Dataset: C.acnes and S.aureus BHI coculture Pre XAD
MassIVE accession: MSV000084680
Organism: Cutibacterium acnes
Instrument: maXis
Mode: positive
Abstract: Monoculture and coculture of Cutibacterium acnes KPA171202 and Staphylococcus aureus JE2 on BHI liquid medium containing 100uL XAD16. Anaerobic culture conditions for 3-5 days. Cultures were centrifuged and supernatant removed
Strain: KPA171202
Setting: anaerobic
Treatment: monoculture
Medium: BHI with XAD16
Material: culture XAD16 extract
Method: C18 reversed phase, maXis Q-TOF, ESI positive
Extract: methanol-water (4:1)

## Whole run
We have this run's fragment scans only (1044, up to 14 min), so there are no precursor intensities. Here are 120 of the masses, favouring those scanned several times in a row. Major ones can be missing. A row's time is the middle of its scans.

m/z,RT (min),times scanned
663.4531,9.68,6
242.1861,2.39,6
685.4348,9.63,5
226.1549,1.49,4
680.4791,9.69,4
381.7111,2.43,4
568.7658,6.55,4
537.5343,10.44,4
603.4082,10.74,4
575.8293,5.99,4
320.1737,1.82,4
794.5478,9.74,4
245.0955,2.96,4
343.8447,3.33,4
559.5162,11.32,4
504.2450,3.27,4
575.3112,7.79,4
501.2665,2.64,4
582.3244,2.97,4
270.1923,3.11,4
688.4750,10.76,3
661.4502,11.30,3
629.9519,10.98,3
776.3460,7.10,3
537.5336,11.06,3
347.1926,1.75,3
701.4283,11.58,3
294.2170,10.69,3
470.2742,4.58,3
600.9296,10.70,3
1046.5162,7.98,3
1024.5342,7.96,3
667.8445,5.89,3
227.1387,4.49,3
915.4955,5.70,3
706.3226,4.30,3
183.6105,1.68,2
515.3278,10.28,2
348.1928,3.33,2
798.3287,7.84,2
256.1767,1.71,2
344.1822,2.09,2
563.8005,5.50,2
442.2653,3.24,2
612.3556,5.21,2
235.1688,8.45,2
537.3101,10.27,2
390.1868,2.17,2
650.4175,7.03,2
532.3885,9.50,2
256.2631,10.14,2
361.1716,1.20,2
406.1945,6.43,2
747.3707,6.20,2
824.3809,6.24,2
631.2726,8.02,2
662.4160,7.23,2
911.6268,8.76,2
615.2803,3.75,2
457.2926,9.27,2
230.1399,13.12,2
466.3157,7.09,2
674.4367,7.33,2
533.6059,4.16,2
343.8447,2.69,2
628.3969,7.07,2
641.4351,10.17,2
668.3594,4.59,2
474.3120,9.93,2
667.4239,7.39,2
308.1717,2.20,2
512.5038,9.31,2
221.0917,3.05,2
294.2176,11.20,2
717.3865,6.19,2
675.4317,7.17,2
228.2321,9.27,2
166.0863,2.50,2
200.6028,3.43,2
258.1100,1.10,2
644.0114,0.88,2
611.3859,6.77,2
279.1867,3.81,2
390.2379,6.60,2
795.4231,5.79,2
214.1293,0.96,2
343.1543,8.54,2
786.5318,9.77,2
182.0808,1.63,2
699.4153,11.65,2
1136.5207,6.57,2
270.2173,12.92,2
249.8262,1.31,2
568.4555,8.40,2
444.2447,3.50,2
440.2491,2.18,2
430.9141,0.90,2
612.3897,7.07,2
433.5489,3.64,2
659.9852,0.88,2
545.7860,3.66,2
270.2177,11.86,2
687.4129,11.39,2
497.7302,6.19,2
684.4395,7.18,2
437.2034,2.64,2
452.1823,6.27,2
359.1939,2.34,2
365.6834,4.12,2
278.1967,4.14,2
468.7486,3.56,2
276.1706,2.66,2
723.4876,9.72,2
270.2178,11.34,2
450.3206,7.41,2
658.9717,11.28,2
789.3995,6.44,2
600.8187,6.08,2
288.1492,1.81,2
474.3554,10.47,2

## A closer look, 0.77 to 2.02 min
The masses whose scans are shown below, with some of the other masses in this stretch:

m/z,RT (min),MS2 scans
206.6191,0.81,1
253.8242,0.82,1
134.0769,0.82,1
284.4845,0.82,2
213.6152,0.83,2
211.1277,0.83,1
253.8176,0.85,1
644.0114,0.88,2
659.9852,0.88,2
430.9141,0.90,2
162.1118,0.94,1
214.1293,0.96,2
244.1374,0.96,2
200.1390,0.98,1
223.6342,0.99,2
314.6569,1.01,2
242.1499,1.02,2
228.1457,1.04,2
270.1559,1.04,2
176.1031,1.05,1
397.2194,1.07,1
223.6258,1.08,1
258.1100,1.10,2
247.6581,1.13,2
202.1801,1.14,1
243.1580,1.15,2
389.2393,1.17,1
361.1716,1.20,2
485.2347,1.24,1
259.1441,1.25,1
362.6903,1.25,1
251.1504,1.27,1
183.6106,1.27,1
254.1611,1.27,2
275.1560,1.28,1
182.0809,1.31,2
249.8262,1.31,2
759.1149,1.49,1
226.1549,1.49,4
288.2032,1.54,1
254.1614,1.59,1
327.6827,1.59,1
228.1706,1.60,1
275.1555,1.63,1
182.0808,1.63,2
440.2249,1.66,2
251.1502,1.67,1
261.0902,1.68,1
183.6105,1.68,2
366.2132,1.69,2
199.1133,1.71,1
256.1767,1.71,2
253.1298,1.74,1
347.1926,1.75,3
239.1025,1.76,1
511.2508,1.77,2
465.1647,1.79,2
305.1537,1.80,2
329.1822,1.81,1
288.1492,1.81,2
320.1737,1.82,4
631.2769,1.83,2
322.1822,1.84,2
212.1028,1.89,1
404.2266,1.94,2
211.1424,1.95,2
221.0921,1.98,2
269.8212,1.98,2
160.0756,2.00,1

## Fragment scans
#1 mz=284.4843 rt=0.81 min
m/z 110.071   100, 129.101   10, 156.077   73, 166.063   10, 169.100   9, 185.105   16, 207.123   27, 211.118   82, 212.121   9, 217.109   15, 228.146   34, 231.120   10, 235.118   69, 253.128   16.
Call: Formula: undetermined. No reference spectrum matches.

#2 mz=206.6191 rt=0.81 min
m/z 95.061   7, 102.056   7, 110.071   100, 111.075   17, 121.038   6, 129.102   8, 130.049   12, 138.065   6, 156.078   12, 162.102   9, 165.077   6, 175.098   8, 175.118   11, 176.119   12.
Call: Formula: undetermined. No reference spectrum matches.

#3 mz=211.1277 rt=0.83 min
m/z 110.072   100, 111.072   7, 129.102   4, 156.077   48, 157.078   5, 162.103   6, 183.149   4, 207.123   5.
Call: Formula: undetermined. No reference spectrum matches.

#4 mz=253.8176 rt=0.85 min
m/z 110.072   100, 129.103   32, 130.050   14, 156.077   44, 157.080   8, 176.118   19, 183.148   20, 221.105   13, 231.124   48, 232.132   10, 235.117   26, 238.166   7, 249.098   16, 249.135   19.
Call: Formula: undetermined. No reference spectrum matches.

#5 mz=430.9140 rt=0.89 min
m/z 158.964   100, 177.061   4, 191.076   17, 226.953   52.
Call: Reads as salt cluster ion.

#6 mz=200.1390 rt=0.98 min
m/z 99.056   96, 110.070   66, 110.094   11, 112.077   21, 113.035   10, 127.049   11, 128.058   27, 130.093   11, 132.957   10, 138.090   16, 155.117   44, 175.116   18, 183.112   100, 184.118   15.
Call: Ion formula probably C9H18N3O2+. A better scan would help confirm this.

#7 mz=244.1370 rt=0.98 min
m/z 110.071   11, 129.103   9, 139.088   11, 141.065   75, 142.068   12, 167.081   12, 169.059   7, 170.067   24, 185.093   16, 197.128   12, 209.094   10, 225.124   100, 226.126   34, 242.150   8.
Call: Formula: undetermined. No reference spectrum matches.

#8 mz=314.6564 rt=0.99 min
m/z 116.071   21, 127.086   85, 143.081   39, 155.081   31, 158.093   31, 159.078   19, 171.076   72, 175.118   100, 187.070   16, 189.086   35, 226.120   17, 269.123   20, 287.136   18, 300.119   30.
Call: Formula: undetermined. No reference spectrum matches.

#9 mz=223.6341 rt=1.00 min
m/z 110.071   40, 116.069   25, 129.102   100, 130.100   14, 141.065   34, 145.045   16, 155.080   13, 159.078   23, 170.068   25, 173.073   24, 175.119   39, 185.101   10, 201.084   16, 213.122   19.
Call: Formula: undetermined. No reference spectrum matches.

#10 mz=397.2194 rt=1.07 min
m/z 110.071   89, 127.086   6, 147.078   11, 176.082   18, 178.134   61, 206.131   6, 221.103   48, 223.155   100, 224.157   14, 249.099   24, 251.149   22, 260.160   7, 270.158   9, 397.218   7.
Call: Tentatively CC(C)CC(NC(=O)C(N)Cc1cnc[nH]1)C(=O)NC(CCC(N)=O)C(=O)O or a related isomer (C17H28N6O5, [M+H]+).
Structure candidates for C17H28N6O5 [M+H]+, most likely first: CC(C)CC(NC(=O)C(N)Cc1cnc[nH]1)C(=O)NC(CCC(N)=O)C(=O)O 0.10; CCC(C)C(NC(=O)C(N)Cc1cnc[nH]1)C(=O)NC(CCC(N)=O)C(=O)O 0.04; none of these 0.86
Annotated peaks: 110.071: C5H8N3+; 176.082: C9H10N3O+; 178.134: C10H16N3+; 221.103: C10H13N4O2+; 223.155: C11H19N4O+; 249.099: C11H13N4O3+; 260.160: C11H22N3O4+; 397.218: precursor

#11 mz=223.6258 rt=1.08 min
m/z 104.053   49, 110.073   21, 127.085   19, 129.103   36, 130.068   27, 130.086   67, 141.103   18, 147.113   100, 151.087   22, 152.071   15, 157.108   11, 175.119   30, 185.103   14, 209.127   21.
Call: Formula: undetermined. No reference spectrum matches.

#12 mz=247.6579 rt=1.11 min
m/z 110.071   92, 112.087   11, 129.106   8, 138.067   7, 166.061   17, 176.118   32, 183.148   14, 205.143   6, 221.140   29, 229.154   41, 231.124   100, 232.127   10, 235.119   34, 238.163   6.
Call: Formula: undetermined. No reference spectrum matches.

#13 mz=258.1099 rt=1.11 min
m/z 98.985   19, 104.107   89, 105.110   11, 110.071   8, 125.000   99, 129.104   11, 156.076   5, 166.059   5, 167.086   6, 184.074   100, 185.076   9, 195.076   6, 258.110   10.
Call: Ion formula probably C8H21NO6P+. A better scan would help confirm this.
Annotated peaks: 98.985: H4O4P+; 104.107: C5H14NO+; 125.000: C2H6O4P+; 184.074: C5H15NO4P+ (loss of C3H6O2); 258.110: precursor

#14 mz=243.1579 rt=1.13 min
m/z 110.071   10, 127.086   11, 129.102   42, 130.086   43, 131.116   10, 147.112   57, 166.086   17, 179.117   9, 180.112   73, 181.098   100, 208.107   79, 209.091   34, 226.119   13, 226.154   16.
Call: By mass alone: 110.071 C5H8N3+. Formula: undetermined. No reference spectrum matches.

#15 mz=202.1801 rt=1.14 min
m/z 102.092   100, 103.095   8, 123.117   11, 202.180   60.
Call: [M+H]+ of C11H23NO2; best candidate, uncertain: 4-Hydroxy-1-(2-hydroxyethyl)-2,2,6,6-tetramethylpiperidine, CC1(C)CC(O)CC(C)(C)N1CCO. Class: Piperidines. A better scan would help confirm this.
Structure candidates for C11H23NO2 [M+H]+, most likely first: 4-Hydroxy-1-(2-hydroxyethyl)-2,2,6,6-tetramethylpiperidine, CC1(C)CC(O)CC(C)(C)N1CCO 0.57; 1-(2-hydroxyethyl)-2,2,5,6-tetramethylpiperidin-4-ol, CC1C(O)CC(C)(C)N(CCO)C1C 0.04; 1-hydroxy-2,2,6-trimethyl-6-propylpiperidin-4-ol, CCCC1(C)CC(O)CC(C)(C)N1O 0.03; none of these 0.36
Annotated peaks: 102.092: C5H12NO+; 123.117: C9H15+; 202.180: precursor

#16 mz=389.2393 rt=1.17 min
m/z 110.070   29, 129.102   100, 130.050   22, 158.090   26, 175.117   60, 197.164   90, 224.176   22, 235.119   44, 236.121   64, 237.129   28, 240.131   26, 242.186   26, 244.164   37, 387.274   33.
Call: The ion is C17H33N4O6+. A better scan would help confirm this.

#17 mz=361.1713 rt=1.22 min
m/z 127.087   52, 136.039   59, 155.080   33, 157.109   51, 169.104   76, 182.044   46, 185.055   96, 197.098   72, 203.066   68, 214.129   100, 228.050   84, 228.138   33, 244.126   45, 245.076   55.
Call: C14H25N4O7+; most likely C14H24N4O7 as [M+H]+. No structure assigned. A better scan would help confirm this.
Structure candidates for C14H24N4O7 [M+H]+, most likely first: Val-Asn-Glu, CC(C)C(N)C(=O)NC(CC(N)=O)C(=O)NC(CCC(=O)O)C(=O)O 0.42; none of these 0.58
Annotated peaks: 127.087: C6H11N2O+; 136.039: C7H6NO2+; 182.044: C8H8NO4+; 185.055: C7H9N2O4+; 203.066: C7H11N2O5+; 228.050: C9H10NO6+; 245.076: C9H13N2O6+

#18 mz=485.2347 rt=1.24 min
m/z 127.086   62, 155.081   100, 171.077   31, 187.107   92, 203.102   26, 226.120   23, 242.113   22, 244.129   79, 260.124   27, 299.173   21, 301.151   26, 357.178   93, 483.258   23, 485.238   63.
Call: By mass alone: 171.077 C7H11N2O3+, 155.081 C7H11N2O2+. Formula: undetermined. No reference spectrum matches.

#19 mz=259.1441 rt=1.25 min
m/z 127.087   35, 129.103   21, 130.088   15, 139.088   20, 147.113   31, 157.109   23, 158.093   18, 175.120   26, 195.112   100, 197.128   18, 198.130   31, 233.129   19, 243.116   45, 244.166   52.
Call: By mass alone: 127.087 C6H11N2O+. Formula: undetermined. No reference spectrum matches.

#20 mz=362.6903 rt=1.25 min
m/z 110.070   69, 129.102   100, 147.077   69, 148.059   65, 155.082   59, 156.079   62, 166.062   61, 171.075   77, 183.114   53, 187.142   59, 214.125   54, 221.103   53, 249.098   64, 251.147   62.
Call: By mass alone: 155.082 C7H11N2O2+, 147.077 C5H11N2O3+, 129.102 C6H13N2O+. Formula: undetermined. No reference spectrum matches.

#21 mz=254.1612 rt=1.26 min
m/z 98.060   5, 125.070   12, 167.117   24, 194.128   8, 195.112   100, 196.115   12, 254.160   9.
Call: Tentatively Verpacamide A, NC(N)=NCCCC1NC(=O)C2CCCN2C1=O or a related isomer (C11H19N5O2, [M+H]+).
Annotated peaks: 98.060: C5H8NO+; 125.070: C6H9N2O+; 167.117: C9H15N2O+ (loss of C2H5N3O); 194.128: C10H16N3O+ (loss of CH4N2O); 195.112: C10H15N2O2+ (loss of CH5N3); 254.160: precursor

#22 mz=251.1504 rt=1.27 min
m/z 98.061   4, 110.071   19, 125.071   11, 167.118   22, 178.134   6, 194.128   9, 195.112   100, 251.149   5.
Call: C12H19N4O2+; most likely C12H18N4O2 as [M+H]+. No structure assigned.
Structure candidates for C12H18N4O2 [M+H]+, most likely first: Cyclo(histidyl-leucyl), CC(C)CC1NC(=O)C(Cc2cnc[nH]2)NC1=O 0.37; none of these 0.63
Annotated peaks: 98.061: C5H8NO+; 110.071: C5H8N3+; 125.071: C6H9N2O+; 167.118: C9H15N2O+ (loss of C3H4N2O); 178.134: C10H16N3+ (loss of C2H3NO2); 194.128: C10H16N3O+ (loss of C2H3NO); 195.112: C10H15N2O2+ (loss of C2H4N2); 251.149: precursor

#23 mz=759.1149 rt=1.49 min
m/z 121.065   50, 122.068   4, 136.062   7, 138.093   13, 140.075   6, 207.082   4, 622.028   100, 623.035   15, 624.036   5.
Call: Level 4: C22H24F2N8O20 | [M+H]+.
Annotated peaks: 136.062: C5H6N5+; 138.093: C5H13FNO2+; 622.028: C17H13FN7O18+; 623.035: C17H15N6O20+

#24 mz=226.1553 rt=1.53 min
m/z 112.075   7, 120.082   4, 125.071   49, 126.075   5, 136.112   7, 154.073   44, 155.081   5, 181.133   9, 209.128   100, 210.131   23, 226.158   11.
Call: C11H20N3O2+; most likely C11H19N3O2 as [M+H]+. No structure assigned.
Structure candidates for C11H19N3O2 [M+H]+, most likely first: NCCCCC1NC(=O)C2CCCN2C1=O 0.39; none of these 0.61
Annotated peaks: 112.075: C6H10NO+; 120.082: C8H10N+; 125.071: C6H9N2O+; 136.112: C9H14N+ (loss of C2H6N2O2); 154.073: C7H10N2O2+•; 155.081: C7H11N2O2+ (loss of C4H9N); 181.133: C10H17N2O+ (loss of CH3NO); 209.128: C11H17N2O2+ (loss of NH3)

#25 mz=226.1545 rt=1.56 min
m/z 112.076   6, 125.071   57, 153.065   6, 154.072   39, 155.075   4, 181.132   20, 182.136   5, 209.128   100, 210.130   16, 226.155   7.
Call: Ion formula probably C11H20N3O2+. A better scan would help confirm this.
Annotated peaks: 112.076: C6H10NO+; 125.071: C6H9N2O+; 153.065: C7H9N2O2+ (loss of C4H11N); 209.128: C11H17N2O2+ (loss of NH3); 226.155: precursor

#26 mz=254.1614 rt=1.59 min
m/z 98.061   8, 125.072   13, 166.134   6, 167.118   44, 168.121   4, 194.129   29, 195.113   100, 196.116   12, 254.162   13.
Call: Tentatively Verpacamide A, NC(N)=NCCCC1NC(=O)C2CCCN2C1=O or a related isomer (C11H19N5O2, [M+H]+). Class: Carboxylic acids and derivatives.
Annotated peaks: 98.061: C5H8NO+; 125.072: C6H9N2O+; 166.134: C9H16N3+ (loss of C2H4N2O2); 167.118: C9H15N2O+ (loss of C2H5N3O); 194.129: C10H16N3O+ (loss of CH4N2O); 195.113: C10H15N2O2+ (loss of CH5N3); 254.162: precursor

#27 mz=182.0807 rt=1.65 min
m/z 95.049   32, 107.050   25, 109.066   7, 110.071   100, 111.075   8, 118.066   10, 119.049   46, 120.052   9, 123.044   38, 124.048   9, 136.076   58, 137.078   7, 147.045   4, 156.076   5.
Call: Ion formula probably C9H12NO3+. A better scan would help confirm this.
Structure candidates for C9H11NO3 [M+H]+, most likely first: Tyrosine, NC(Cc1ccc(O)cc1)C(=O)O 0.13; none of these 0.87
Annotated peaks: 95.049: C6H7O+ (loss of C3H5NO2); 107.050: C7H7O+ (loss of C2H5NO2); 118.066: C8H8N+ (loss of CH2O2 + H2O); 119.049: C8H7O+ (loss of CH5NO2); 123.044: C7H7O2+ (loss of C2H5NO); 136.076: C8H10NO+ (loss of CH2O2)

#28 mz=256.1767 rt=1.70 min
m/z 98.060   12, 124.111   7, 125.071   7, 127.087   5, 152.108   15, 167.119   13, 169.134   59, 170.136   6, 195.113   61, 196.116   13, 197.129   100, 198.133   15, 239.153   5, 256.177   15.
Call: Ion formula probably C11H22N5O2+.
Structure candidates for C11H21N5O2 [M+H]+, most likely first: CC(C)C1NC(=O)C(CCCNC(=N)N)NC1=O (in silico) 0.16; none of these 0.84
Annotated peaks: 98.060: C5H8NO+; 124.111: C8H14N+; 125.071: C6H9N2O+; 127.087: C6H11N2O+; 152.108: C9H14NO+; 169.134: C9H17N2O+ (loss of C2H5N3O); 195.113: C10H15N2O2+ (loss of CH7N3); 197.129: C10H17N2O2+ (loss of CH5N3); 256.177: precursor

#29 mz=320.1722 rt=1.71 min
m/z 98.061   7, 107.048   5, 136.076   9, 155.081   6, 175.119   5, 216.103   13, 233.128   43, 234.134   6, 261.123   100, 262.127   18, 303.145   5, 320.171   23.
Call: Tentatively N=C(N)NCCCC1NC(=O)C(Cc2ccc(O)cc2)NC1=O or a related isomer (C15H21N5O3, [M+H]+).
Annotated peaks: 98.061: C5H8NO+; 107.048: C7H7O+; 136.076: C8H10NO+; 155.081: C7H11N2O2+; 175.119: C6H15N4O2+; 216.103: C13H14NO2+; 233.128: C13H17N2O2+ (loss of C2H5N3O); 261.123: C14H17N2O3+ (loss of CH5N3); 303.145: C15H19N4O3+ (loss of NH3); 320.171: precursor

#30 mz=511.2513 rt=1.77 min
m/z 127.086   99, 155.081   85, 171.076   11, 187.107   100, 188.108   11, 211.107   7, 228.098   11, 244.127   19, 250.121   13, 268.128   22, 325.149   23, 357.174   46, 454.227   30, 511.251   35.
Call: Tentatively CC(NC(=O)C1CCCN1C(=O)CNC(=O)C1CC(O)CN1C(=O)C1CCCN1C(=O)CN)C(=O)O or a related isomer (C22H34N6O8, [M+H]+).
Annotated peaks: 127.086: C6H11N2O+; 155.081: C7H11N2O2+; 171.076: C7H11N2O3+; 187.107: C8H15N2O3+; 211.107: C10H15N2O3+; 228.098: C9H14N3O4+; 244.127: C8H16N6O3+•; 250.121: C15H14N4+•; 268.128: C10H16N6O3+•; 511.251: precursor

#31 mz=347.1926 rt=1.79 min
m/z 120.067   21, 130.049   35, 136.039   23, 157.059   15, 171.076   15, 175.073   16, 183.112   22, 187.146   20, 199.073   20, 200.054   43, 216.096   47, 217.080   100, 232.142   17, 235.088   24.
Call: C14H27N4O6+; most likely C14H26N4O6 as [M+H]+. No structure assigned.

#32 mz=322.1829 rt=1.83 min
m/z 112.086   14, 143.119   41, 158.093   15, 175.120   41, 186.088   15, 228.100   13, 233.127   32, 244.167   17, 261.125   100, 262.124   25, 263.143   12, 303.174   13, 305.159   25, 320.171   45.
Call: Formula: undetermined. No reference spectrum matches.

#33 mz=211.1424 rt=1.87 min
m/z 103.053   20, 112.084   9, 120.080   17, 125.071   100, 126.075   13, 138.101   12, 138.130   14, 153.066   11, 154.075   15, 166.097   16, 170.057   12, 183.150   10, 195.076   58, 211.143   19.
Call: Neutral losses: C3H9NO2 to 120.080. By mass alone: 153.066 C7H9N2O2+, 125.071 C6H9N2O+, 120.080 C8H10N+. Often a marker: 120.080 (phenylalanine immonium); isomers are possible. Formula: undetermined. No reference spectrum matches.

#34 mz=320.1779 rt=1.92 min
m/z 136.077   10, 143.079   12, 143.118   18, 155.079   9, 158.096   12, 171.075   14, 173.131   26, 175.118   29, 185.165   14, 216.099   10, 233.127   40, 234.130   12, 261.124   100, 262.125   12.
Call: By mass alone: 143.118 C7H15N2O+. Formula: undetermined. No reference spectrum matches.

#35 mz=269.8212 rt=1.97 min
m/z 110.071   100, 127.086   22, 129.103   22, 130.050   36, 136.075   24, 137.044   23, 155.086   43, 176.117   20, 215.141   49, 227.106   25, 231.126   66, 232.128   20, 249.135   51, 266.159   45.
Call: Formula: undetermined. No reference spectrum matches.

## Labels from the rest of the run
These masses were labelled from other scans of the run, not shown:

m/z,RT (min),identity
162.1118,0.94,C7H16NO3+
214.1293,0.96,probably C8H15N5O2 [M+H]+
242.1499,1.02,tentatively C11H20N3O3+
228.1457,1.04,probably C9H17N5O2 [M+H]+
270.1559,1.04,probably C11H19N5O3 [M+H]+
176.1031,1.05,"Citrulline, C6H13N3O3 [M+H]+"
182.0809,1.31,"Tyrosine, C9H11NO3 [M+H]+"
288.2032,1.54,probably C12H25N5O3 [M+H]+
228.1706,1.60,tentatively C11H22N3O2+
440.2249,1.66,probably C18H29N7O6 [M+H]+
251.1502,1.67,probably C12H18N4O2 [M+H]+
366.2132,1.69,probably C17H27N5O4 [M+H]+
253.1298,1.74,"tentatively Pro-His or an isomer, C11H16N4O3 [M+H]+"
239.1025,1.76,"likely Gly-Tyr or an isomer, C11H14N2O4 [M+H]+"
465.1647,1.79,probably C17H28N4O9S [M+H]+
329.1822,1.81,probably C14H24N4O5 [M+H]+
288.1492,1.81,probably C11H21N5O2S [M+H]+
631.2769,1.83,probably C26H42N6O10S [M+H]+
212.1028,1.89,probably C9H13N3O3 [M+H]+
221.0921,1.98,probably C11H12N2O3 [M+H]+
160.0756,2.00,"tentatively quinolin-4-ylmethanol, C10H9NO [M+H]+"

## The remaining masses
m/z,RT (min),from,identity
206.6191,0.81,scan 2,no label
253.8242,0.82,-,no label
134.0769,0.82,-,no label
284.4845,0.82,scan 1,no label
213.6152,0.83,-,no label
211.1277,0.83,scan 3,no label
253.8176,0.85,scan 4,no label
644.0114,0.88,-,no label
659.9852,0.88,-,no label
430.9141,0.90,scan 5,probably a salt cluster ion
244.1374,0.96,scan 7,no label
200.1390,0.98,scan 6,tentatively C9H18N3O2+
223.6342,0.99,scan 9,no label
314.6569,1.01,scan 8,no label
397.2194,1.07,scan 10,"tentatively CC(C)CC(NC(=O)C(N)Cc1cnc[nH]1)C(=O)NC(CCC(N)=O)C(=O)O or an isomer, C17H28N6O5 [M+H]+"
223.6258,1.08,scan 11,no label
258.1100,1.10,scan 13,tentatively C8H21NO6P+
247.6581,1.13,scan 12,no label
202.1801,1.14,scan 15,"tentatively 4-Hydroxy-1-(2-hydroxyethyl)-2,2,6,6-tetramethylpiperidine, C11H23NO2 [M+H]+, usually a lab contaminant"
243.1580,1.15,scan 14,no label
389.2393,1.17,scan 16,probably C17H33N4O6+
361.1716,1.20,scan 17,probably C14H24N4O7 [M+H]+
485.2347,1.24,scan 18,no label
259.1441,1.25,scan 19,no label
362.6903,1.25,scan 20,no label
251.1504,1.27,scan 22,probably C12H18N4O2 [M+H]+
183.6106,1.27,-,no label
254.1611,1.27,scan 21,"tentatively Verpacamide A or an isomer, C11H19N5O2 [M+H]+"
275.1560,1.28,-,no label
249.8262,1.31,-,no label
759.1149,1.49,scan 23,probably C22H24F2N8O20 [M+H]+
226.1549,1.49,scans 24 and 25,probably C11H19N3O2 [M+H]+
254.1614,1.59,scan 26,"tentatively Verpacamide A or an isomer, C11H19N5O2 [M+H]+"
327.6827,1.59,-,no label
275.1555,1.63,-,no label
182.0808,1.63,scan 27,tentatively C9H12NO3+
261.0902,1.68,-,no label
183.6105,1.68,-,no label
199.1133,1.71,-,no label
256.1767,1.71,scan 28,tentatively C11H22N5O2+
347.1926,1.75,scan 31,probably C14H26N4O6 [M+H]+
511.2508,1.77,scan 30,"tentatively CC(NC(=O)C1CCCN1C(=O)CNC(=O)C1CC(O)CN1C(=O)C1CCCN1C(=O)CN)C(=O)O or an isomer, C22H34N6O8 [M+H]+"
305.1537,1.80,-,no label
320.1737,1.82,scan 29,"tentatively N=C(N)NCCCC1NC(=O)C(Cc2ccc(O)cc2)NC1=O or an isomer, C15H21N5O3 [M+H]+"
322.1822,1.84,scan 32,no label
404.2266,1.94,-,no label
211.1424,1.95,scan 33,no label
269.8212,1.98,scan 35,no label